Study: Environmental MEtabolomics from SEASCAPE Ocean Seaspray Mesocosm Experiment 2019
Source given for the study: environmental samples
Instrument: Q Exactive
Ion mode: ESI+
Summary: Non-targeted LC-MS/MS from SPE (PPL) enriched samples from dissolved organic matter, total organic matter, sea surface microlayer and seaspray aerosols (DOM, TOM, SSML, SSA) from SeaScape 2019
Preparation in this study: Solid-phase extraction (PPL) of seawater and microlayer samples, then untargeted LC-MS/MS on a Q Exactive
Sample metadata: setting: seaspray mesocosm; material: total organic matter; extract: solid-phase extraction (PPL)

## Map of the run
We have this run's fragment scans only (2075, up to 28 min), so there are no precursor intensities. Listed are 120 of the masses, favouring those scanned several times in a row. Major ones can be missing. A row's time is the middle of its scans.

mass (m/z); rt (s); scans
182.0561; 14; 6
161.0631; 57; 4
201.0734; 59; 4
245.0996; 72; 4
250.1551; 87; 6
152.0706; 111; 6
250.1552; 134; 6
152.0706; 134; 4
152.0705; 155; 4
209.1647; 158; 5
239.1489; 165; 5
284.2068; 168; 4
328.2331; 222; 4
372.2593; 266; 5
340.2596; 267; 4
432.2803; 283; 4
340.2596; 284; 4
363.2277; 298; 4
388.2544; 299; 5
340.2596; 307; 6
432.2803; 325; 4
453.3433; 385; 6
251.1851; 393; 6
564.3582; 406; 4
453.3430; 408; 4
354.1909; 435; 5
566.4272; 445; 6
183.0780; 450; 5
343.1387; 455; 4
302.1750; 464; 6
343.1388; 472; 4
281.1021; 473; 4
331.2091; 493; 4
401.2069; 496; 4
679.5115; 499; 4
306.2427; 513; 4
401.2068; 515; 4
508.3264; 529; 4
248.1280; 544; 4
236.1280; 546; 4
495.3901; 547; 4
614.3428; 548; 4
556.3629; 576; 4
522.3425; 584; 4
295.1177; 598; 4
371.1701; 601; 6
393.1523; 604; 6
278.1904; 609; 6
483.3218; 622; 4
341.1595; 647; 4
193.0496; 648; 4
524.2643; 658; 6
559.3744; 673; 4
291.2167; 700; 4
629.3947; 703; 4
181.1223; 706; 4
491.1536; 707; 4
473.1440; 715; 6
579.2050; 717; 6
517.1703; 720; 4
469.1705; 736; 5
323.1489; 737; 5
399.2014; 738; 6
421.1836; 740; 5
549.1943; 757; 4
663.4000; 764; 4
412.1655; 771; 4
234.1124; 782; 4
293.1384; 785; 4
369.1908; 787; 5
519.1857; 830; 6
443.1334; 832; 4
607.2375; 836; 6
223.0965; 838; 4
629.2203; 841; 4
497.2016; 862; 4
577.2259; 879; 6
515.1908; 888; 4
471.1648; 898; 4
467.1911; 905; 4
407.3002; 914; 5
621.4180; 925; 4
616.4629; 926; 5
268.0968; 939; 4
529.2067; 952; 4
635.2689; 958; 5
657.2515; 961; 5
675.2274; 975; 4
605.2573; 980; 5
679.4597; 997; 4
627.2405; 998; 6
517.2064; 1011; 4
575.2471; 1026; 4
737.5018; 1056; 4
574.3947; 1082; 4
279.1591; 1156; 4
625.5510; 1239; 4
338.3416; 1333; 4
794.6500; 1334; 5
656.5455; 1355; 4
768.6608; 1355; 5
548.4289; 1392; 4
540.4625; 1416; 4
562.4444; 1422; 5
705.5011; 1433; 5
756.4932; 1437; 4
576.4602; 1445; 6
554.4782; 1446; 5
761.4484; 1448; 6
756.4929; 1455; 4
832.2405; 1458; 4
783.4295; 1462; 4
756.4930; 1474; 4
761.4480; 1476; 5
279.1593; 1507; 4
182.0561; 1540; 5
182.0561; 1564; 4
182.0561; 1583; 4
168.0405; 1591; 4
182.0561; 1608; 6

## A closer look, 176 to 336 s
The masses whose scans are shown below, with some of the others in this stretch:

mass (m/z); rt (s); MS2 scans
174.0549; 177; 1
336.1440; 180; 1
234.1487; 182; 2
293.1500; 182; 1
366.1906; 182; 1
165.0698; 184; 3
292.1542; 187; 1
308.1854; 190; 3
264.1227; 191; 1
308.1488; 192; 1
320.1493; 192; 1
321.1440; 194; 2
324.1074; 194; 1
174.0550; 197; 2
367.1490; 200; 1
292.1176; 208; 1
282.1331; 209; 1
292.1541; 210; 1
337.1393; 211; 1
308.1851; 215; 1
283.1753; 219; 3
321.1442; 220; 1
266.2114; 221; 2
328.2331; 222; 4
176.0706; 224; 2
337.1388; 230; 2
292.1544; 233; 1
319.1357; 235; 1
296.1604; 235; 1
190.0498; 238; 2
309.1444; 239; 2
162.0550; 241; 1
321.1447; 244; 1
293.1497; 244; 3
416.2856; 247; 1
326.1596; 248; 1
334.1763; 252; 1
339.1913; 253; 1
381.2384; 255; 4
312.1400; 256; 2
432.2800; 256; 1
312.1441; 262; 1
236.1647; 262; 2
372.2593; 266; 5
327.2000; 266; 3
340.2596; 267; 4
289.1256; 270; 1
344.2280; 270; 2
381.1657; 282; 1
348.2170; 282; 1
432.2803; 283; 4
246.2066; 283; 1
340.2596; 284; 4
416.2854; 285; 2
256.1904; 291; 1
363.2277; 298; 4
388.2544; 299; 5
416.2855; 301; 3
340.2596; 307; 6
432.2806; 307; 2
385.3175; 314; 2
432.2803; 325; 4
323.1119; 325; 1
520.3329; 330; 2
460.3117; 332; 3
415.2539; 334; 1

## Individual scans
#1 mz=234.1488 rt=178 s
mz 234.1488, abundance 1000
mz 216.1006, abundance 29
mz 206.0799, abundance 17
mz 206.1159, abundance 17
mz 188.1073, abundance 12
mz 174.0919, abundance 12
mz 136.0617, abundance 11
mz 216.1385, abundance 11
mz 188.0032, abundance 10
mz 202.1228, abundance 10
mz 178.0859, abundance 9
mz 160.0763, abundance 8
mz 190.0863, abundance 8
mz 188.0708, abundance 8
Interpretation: Composition C14H20NO2+; not identified further. This scan alone may not settle the call.

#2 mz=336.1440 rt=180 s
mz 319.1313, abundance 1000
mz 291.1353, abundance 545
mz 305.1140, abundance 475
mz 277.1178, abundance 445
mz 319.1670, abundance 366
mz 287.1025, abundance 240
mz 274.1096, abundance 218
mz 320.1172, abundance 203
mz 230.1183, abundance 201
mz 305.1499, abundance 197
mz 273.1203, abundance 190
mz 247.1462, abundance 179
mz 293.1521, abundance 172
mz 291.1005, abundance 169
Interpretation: Likely metal adduct ion.

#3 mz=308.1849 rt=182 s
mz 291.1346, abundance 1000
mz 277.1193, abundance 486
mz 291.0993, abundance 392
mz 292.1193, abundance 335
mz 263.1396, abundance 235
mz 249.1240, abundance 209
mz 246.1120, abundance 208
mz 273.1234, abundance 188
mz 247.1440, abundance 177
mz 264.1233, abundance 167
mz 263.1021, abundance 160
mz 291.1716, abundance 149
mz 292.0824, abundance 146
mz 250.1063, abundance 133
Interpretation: Likely metal adduct ion.

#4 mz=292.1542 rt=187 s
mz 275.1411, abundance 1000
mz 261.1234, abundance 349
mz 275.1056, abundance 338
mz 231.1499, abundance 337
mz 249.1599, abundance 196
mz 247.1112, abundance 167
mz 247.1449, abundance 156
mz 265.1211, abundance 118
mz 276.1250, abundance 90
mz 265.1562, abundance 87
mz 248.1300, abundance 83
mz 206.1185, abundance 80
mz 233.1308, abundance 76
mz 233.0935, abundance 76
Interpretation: Probably not a sample metabolite as such: calcium adduct ion, CaC11H25N4ONa+.

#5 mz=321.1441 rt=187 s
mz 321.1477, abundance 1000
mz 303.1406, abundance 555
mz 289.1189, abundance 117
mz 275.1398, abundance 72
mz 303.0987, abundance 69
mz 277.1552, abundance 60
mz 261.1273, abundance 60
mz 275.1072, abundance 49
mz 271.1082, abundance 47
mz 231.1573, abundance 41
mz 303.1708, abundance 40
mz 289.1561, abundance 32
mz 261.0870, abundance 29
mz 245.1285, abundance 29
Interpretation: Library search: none. No formula scored well. Neutral losses: CH4O to 289.1189, CO2 to 277.1552.

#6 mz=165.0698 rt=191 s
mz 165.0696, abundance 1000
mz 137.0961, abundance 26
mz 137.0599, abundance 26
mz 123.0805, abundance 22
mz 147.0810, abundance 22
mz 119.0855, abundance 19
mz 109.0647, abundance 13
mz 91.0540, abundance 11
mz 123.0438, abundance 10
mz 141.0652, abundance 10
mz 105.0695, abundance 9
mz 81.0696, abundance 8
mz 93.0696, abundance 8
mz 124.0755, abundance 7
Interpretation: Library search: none. No formula scored well.

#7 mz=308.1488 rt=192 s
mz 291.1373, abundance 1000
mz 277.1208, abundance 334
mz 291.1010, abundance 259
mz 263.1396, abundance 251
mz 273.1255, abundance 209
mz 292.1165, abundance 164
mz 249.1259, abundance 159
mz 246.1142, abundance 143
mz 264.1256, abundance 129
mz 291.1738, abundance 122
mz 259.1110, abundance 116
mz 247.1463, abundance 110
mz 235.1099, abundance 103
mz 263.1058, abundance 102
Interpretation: Probably not a sample metabolite as such: calcium adduct ion, CaC11H25N4O2Na+.

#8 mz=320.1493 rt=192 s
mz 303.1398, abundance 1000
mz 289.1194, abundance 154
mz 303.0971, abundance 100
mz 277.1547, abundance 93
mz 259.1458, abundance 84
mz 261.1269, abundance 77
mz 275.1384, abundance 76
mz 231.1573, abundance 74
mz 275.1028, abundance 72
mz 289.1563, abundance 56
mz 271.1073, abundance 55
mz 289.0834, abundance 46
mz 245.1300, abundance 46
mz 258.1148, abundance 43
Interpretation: Composition C17H22NO5+; not identified further. This scan alone may not settle the call. Much of the strong signal is not assigned to this ion.

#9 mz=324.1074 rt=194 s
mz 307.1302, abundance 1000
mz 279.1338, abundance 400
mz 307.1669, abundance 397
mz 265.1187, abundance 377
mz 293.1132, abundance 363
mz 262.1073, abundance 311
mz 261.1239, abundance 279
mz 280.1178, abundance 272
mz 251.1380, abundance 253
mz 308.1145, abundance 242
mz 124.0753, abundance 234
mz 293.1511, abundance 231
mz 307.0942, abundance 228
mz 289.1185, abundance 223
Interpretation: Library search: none. No formula scored well. Neutral losses: CO2 to 280.1178. Fragments with one fitting formula: 124.0753 C7H10NO+.

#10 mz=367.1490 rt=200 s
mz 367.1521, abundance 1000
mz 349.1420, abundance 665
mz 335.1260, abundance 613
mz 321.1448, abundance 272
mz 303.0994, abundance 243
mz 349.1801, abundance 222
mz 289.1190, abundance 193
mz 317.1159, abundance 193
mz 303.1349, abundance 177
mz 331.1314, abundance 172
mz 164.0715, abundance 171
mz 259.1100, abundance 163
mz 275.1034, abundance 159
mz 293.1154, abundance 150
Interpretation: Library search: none. No formula scored well.

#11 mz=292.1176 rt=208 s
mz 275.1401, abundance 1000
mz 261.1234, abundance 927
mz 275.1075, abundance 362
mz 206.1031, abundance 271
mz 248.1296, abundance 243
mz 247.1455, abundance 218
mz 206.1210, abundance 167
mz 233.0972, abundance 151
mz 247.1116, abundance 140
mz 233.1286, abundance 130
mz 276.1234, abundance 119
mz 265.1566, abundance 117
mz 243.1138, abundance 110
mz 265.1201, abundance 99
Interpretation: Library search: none. No formula scored well.

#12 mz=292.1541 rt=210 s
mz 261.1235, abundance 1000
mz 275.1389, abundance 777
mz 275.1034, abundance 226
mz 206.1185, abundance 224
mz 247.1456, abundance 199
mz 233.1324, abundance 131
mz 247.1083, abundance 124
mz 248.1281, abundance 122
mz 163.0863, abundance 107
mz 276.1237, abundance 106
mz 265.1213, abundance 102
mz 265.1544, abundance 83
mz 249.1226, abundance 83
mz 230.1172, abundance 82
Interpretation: Probably not a sample metabolite as such: calcium adduct ion, CaC11H25N4ONa+.

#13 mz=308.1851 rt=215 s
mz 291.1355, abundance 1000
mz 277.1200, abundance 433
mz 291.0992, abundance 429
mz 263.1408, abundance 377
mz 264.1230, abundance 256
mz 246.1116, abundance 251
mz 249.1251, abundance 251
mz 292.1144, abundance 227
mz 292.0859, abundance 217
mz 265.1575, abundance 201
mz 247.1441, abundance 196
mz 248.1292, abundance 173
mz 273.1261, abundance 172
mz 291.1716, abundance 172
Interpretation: Likely metal adduct ion.

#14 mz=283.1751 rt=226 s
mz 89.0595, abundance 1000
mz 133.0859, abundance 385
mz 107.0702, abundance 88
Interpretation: [M+H]+, C12H26O7, OCCOCCOCCOCCOCCOCCO, Hexaethylene glycol [level 2] A positional isomer or stereoisomer could give the same spectrum.
Annotated peaks: 89.0595 = C4H9O2+ | 133.0859 = C6H13O3+

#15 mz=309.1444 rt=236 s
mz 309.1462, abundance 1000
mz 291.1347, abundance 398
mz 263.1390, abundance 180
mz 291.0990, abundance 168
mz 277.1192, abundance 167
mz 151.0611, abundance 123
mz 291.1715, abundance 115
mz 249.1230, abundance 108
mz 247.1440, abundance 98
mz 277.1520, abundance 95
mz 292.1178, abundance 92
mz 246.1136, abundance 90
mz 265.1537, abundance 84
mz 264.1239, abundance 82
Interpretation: Composition C15H21N2O5+; not identified further.
Annotated peaks: 247.1440 = C14H19N2O2+ (loss of CH2O3) | 249.1230 = C13H17N2O3+ (loss of C2H4O2) | 263.1390 = C14H19N2O3+ (loss of CH2O2) | 265.1537 = C14H21N2O3+ (loss of CO2) | 291.1347 = C15H19N2O4+ (loss of H2O) | 292.1178 = C15H18NO5+ (loss of NH3) | 309.1462 = C15H21N2O5+ precursor

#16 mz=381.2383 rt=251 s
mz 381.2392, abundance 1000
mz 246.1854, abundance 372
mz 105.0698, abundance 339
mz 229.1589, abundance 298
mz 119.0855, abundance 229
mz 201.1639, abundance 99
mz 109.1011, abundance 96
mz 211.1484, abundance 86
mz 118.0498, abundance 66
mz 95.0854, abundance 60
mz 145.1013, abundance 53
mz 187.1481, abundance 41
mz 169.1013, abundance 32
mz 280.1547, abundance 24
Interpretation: Formula only (level 4): C20H32N2O5, [M+H]+.
Annotated peaks: 95.0854 = C7H11+ | 105.0698 = C8H9+ | 109.1011 = C8H13+ | 118.0498 = C4H8NO3+ | 119.0855 = C9H11+ | 145.1013 = C11H13+ | 169.1013 = C13H13+ | 187.1481 = C14H19+ | 201.1639 = C15H21+ | 229.1589 = C16H21O+ | 246.1854 = C16H24NO+ | 280.1547 = C15H22NO4+ | 381.2392 = C20H33N2O5+ precursor

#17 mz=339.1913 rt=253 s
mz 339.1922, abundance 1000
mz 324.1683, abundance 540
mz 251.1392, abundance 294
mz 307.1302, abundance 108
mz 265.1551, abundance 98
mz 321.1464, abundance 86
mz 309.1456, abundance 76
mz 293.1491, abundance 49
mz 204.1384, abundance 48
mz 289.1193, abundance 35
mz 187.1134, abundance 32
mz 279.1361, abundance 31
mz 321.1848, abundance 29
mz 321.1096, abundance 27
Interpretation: Best ion formula, uncertain: C17H27N2O5+. This scan alone may not settle the call.
Annotated peaks: 204.1384 = C13H18NO+ | 251.1392 = C13H19N2O3+ (loss of C4H8O2) | 265.1551 = C14H21N2O3+ (loss of C3H6O2) | 293.1491 = C15H21N2O4+ (loss of C2H6O) | 324.1683 = C16H24N2O5+• | 339.1922 = C17H27N2O5+ precursor

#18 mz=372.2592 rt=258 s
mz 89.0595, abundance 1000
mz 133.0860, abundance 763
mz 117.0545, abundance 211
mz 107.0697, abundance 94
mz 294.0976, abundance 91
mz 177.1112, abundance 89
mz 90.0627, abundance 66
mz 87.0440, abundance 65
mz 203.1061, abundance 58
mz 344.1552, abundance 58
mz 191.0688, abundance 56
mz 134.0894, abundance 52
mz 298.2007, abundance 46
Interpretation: Likely formula C16H34O8 ([M+NH4]+, ion C16H38NO8+). Likely class: Organooxygen compounds.
Annotated peaks: 87.0440 = C4H7O2+ | 89.0595 = C4H9O2+ | 107.0697 = C4H11O3+ | 117.0545 = C5H9O3+ | 133.0860 = C6H13O3+ | 177.1112 = C8H17O4+ | 203.1061 = C13H15O2+

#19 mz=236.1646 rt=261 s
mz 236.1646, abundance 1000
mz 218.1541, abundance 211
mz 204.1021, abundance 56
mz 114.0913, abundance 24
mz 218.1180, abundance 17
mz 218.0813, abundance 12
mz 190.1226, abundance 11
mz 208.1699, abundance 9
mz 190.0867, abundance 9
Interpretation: Composition C14H22NO2+; not identified further.
Annotated peaks: 114.0913 = C6H12NO+ | 190.1226 = C12H16NO+ (loss of C2H6O) | 208.1699 = C13H22NO+ (loss of CO) | 218.1541 = C14H20NO+ (loss of H2O) | 236.1646 = C14H22NO2+ precursor

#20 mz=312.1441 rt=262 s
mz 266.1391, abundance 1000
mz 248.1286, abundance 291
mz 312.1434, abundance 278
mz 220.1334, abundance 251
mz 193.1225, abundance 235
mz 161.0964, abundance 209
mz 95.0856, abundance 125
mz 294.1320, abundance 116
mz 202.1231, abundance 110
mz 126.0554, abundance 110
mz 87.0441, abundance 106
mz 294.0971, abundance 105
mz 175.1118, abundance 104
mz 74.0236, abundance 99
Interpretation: [M+H]+ of C15H21NO6. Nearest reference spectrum 3-Pyrrolidineacetic acid, 2-carboxy-4-[(1Z,3E,5R)-5-carboxy-1-methyl-1,3-hexadien-1-yl]-, (2S,3S,4S)-, CC(=CC=CC(C)C(=O)O)C1CNC(C(=O)O)C1CC(=O)O; the fit is partial, so an isomer is as likely.
Annotated peaks: 74.0236 = C2H4NO2+ | 95.0856 = C7H11+ | 126.0554 = C6H8NO2+ | 161.0964 = C11H13O+ | 175.1118 = C12H15O+ | 193.1225 = C12H17O2+ | 202.1231 = C13H16NO+ | 220.1334 = C13H18NO2+ (loss of C2H4O4) | 248.1286 = C14H18NO3+ (loss of CH2O2 + H2O) | 266.1391 = C14H20NO4+ (loss of CH2O2) | 312.1434 = C15H22NO6+ precursor

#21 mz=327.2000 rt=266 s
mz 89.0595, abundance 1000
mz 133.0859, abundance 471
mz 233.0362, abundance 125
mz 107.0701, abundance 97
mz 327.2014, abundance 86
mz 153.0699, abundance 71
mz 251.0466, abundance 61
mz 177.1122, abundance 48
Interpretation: [M+H]+ of C14H30O8: heptaethylene glycol, OCCOCCOCCOCCOCCOCCOCCO.
Chance of each structure for C14H30O8 [M+H]+: heptaethylene glycol, OCCOCCOCCOCCOCCOCCOCCO: 0.91 | not listed: 0.09
Annotated peaks: 89.0595 = C4H9O2+ | 107.0701 = C4H11O3+ | 133.0859 = C6H13O3+ | 153.0699 = C12H9+ | 177.1122 = C8H17O4+ | 327.2014 = C14H31O8+ precursor

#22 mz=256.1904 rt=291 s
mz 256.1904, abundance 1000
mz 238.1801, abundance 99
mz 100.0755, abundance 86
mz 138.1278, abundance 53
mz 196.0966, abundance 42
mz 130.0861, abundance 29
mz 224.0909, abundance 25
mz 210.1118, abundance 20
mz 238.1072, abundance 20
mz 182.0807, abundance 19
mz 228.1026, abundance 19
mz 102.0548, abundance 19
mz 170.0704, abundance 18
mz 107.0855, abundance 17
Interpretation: Best ion formula, uncertain: C14H26NO3+.
Annotated peaks: 100.0755 = C5H10NO+ | 102.0548 = C4H8NO2+ | 107.0855 = C8H11+ | 130.0861 = C6H12NO2+ | 138.1278 = C9H16N+ | 238.1801 = C14H24NO2+ (loss of H2O) | 256.1904 = C14H26NO3+ precursor

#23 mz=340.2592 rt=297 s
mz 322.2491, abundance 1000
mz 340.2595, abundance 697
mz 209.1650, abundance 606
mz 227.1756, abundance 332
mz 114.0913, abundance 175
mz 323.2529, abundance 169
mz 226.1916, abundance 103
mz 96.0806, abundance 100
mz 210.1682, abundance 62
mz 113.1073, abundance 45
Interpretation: [M+H]+ of C18H33N3O3, probably O=C1CCCCCNC(=O)CCCCCNC(=O)CCCCCN1.
Chance of each structure for C18H33N3O3 [M+H]+: O=C1CCCCCNC(=O)CCCCCNC(=O)CCCCCN1: 0.75 | not listed: 0.25
Annotated peaks: 96.0806 = C6H10N+ | 113.1073 = C6H13N2+ | 114.0913 = C6H12NO+ | 209.1650 = C12H21N2O+ | 226.1916 = C12H24N3O+ | 227.1756 = C12H23N2O2+ | 322.2491 = C18H32N3O2+ (loss of H2O) | 340.2595 = C18H34N3O3+ precursor

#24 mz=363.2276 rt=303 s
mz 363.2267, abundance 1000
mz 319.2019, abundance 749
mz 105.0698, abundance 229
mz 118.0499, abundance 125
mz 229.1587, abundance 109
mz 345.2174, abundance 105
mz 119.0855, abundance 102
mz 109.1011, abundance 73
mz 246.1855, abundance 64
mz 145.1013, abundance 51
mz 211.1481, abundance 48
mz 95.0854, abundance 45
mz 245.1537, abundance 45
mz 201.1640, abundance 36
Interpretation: Best ion formula, uncertain: C20H31N2O4+.
Annotated peaks: 95.0854 = C7H11+ | 105.0698 = C8H9+ | 109.1011 = C8H13+ | 118.0499 = C4H8NO3+ | 119.0855 = C9H11+ | 145.1013 = C11H13+ | 201.1640 = C15H21+ | 211.1481 = C16H19+ | 229.1587 = C16H21O+ | 245.1537 = C16H21O2+ | 246.1855 = C16H24NO+ | 319.2019 = C18H27N2O3+ (loss of C2H4O) | 345.2174 = C20H29N2O3+ (loss of H2O) | 363.2267 = C20H31N2O4+ precursor

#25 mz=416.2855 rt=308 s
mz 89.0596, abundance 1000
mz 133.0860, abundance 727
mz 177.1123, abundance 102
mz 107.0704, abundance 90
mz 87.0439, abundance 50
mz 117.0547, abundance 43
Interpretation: Likely formula C18H38O9 ([M+NH4]+, ion C18H42NO9+).
Chance of each structure for C18H38O9 [M+NH4]+: 3,6,9,12,15,18,21,24-octaoxahexacosan-1-ol, CCOCCOCCOCCOCCOCCOCCOCCOCCO: 0.41 | not listed: 0.59
Annotated peaks: 87.0439 = C4H7O2+ | 89.0596 = C4H9O2+ | 107.0704 = C4H11O3+ | 117.0547 = C5H9O3+ | 133.0860 = C6H13O3+ | 177.1123 = C8H17O4+

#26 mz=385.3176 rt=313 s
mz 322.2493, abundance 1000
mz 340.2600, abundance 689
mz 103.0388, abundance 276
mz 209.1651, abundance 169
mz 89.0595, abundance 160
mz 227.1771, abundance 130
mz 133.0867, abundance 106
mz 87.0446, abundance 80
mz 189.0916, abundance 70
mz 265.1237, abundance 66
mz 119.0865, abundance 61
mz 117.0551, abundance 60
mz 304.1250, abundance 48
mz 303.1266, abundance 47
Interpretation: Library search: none. No formula scored well. Neutral losses: C2H7N to 340.2600. Fragments with one fitting formula: 103.0388 C4H7O3+, 89.0595 C4H9O2+.

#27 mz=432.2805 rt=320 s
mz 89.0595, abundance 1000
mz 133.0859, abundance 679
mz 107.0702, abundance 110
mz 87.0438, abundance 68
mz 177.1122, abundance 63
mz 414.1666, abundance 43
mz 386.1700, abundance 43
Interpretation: [M+NH4]+ of C18H38O10, probably Nonaethylene glycol, OCCOCCOCCOCCOCCOCCOCCOCCOCCO.
Chance of each structure for C18H38O10 [M+NH4]+: Nonaethylene glycol, OCCOCCOCCOCCOCCOCCOCCOCCOCCO: 0.85 | not listed: 0.15
Annotated peaks: 87.0438 = C4H7O2+ | 89.0595 = C4H9O2+ | 107.0702 = C4H11O3+ | 133.0859 = C6H13O3+ | 177.1122 = C8H17O4+

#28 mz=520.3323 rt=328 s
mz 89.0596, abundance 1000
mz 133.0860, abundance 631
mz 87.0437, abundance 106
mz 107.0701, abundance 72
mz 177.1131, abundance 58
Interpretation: [M+NH4]+, C22H46O12, O(CCOCCOCCOCCO)CCOCCOCCOCCOCCOCCOCCO, undecaethylene glycol [level 2].
Annotated peaks: 87.0437 = C4H7O2+ | 89.0596 = C4H9O2+ | 133.0860 = C6H13O3+

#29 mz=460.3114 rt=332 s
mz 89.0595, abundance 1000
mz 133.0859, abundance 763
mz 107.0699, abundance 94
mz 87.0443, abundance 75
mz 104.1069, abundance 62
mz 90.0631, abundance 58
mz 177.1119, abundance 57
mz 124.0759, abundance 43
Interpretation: Likely formula C20H42O10 ([M+NH4]+, ion C20H46NO10+). Likely class: Organooxygen compounds.
Chance of each structure for C20H42O10 [M+NH4]+: OCCOCCOCCOCCOCCCCOCCOCCOCCOCCO: 0.48 | PEG-10EO, CCOCCOCCOCCOCCOCCOCCOCCOCCOCCO: 0.08 | not listed: 0.44
Annotated peaks: 87.0443 = C4H7O2+ | 89.0595 = C4H9O2+ | 107.0699 = C4H11O3+ | 133.0859 = C6H13O3+ | 177.1119 = C8H17O4+

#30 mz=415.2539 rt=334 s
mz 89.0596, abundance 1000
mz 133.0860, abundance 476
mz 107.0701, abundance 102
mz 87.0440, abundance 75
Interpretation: [M+H]+ of C18H38O10, probably Nonaethylene glycol, OCCOCCOCCOCCOCCOCCOCCOCCOCCO.
Chance of each structure for C18H38O10 [M+H]+: Nonaethylene glycol, OCCOCCOCCOCCOCCOCCOCCOCCOCCO: 0.82 | not listed: 0.18
Annotated peaks: 87.0440 = C4H7O2+ | 89.0596 = C4H9O2+ | 107.0701 = C4H11O3+ | 133.0860 = C6H13O3+

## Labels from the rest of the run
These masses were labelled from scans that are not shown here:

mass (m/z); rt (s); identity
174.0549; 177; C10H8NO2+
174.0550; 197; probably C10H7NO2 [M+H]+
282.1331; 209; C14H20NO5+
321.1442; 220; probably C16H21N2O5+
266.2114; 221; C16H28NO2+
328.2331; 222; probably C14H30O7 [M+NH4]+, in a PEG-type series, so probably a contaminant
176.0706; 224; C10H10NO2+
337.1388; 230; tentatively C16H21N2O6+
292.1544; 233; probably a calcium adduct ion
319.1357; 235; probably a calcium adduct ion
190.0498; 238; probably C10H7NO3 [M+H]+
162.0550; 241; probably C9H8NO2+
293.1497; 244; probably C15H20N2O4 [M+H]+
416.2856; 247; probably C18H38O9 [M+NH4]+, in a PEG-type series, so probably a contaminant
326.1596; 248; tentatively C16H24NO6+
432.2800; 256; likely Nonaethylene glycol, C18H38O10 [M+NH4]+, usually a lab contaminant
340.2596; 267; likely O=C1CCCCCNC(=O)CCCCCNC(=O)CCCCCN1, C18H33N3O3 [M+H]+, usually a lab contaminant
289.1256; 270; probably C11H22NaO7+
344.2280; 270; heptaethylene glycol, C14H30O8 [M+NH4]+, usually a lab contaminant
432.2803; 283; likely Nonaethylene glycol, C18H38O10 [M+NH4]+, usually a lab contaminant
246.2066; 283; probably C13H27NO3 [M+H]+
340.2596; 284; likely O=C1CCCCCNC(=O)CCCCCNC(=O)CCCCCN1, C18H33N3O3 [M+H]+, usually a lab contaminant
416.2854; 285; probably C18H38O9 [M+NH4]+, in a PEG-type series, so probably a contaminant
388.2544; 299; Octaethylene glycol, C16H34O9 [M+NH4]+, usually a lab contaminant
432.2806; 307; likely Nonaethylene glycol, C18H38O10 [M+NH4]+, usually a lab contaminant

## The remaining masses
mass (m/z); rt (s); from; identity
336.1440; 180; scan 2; probably a metal adduct ion
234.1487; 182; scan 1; probably C14H20NO2+
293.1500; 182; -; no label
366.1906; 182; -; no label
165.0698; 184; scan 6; no label
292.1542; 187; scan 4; probably a calcium adduct ion
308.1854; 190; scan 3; probably a metal adduct ion
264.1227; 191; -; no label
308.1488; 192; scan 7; probably a calcium adduct ion
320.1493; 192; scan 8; probably C17H22NO5+ (the spectrum may be mixed)
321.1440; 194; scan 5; no label
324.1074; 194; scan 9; no label
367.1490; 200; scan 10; no label
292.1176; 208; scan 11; no label
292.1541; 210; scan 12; probably a calcium adduct ion
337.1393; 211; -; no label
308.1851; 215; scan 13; probably a metal adduct ion
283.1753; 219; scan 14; putatively Hexaethylene glycol, C12H26O7 [M+H]+, usually a lab contaminant
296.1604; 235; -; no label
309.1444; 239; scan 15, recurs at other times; C15H21N2O5+ (perhaps background, or a peak's tail)
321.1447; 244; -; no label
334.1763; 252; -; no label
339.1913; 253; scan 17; tentatively C17H27N2O5+
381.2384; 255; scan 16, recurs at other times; probably C20H32N2O5 [M+H]+ (perhaps background, or a peak's tail)
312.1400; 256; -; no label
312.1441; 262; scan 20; tentatively 3-Pyrrolidineacetic acid, 2-carboxy-4-[(1Z,3E,5R)-5-carboxy-1-methyl-1,3-hexadien-1-yl]-, (2S,3S,4S)- or an isomer, C15H21NO6 [M+H]+
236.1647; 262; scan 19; C14H22NO2+
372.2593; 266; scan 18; probably C16H34O8 [M+NH4]+, in a PEG-type series, so probably a contaminant
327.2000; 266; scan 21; heptaethylene glycol, C14H30O8 [M+H]+, usually a lab contaminant
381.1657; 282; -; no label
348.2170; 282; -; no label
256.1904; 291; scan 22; tentatively C14H26NO3+
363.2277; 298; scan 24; tentatively C20H31N2O4+
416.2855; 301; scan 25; probably C18H38O9 [M+NH4]+, in a PEG-type series, so probably a contaminant
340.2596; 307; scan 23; likely O=C1CCCCCNC(=O)CCCCCNC(=O)CCCCCN1, C18H33N3O3 [M+H]+, usually a lab contaminant
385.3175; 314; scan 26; no label
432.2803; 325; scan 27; likely Nonaethylene glycol, C18H38O10 [M+NH4]+, usually a lab contaminant
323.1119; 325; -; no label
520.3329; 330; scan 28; putatively undecaethylene glycol, C22H46O12 [M+NH4]+, usually a lab contaminant
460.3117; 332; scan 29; probably C20H42O10 [M+NH4]+, in a PEG-type series, so probably a contaminant
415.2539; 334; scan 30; likely Nonaethylene glycol, C18H38O10 [M+H]+, usually a lab contaminant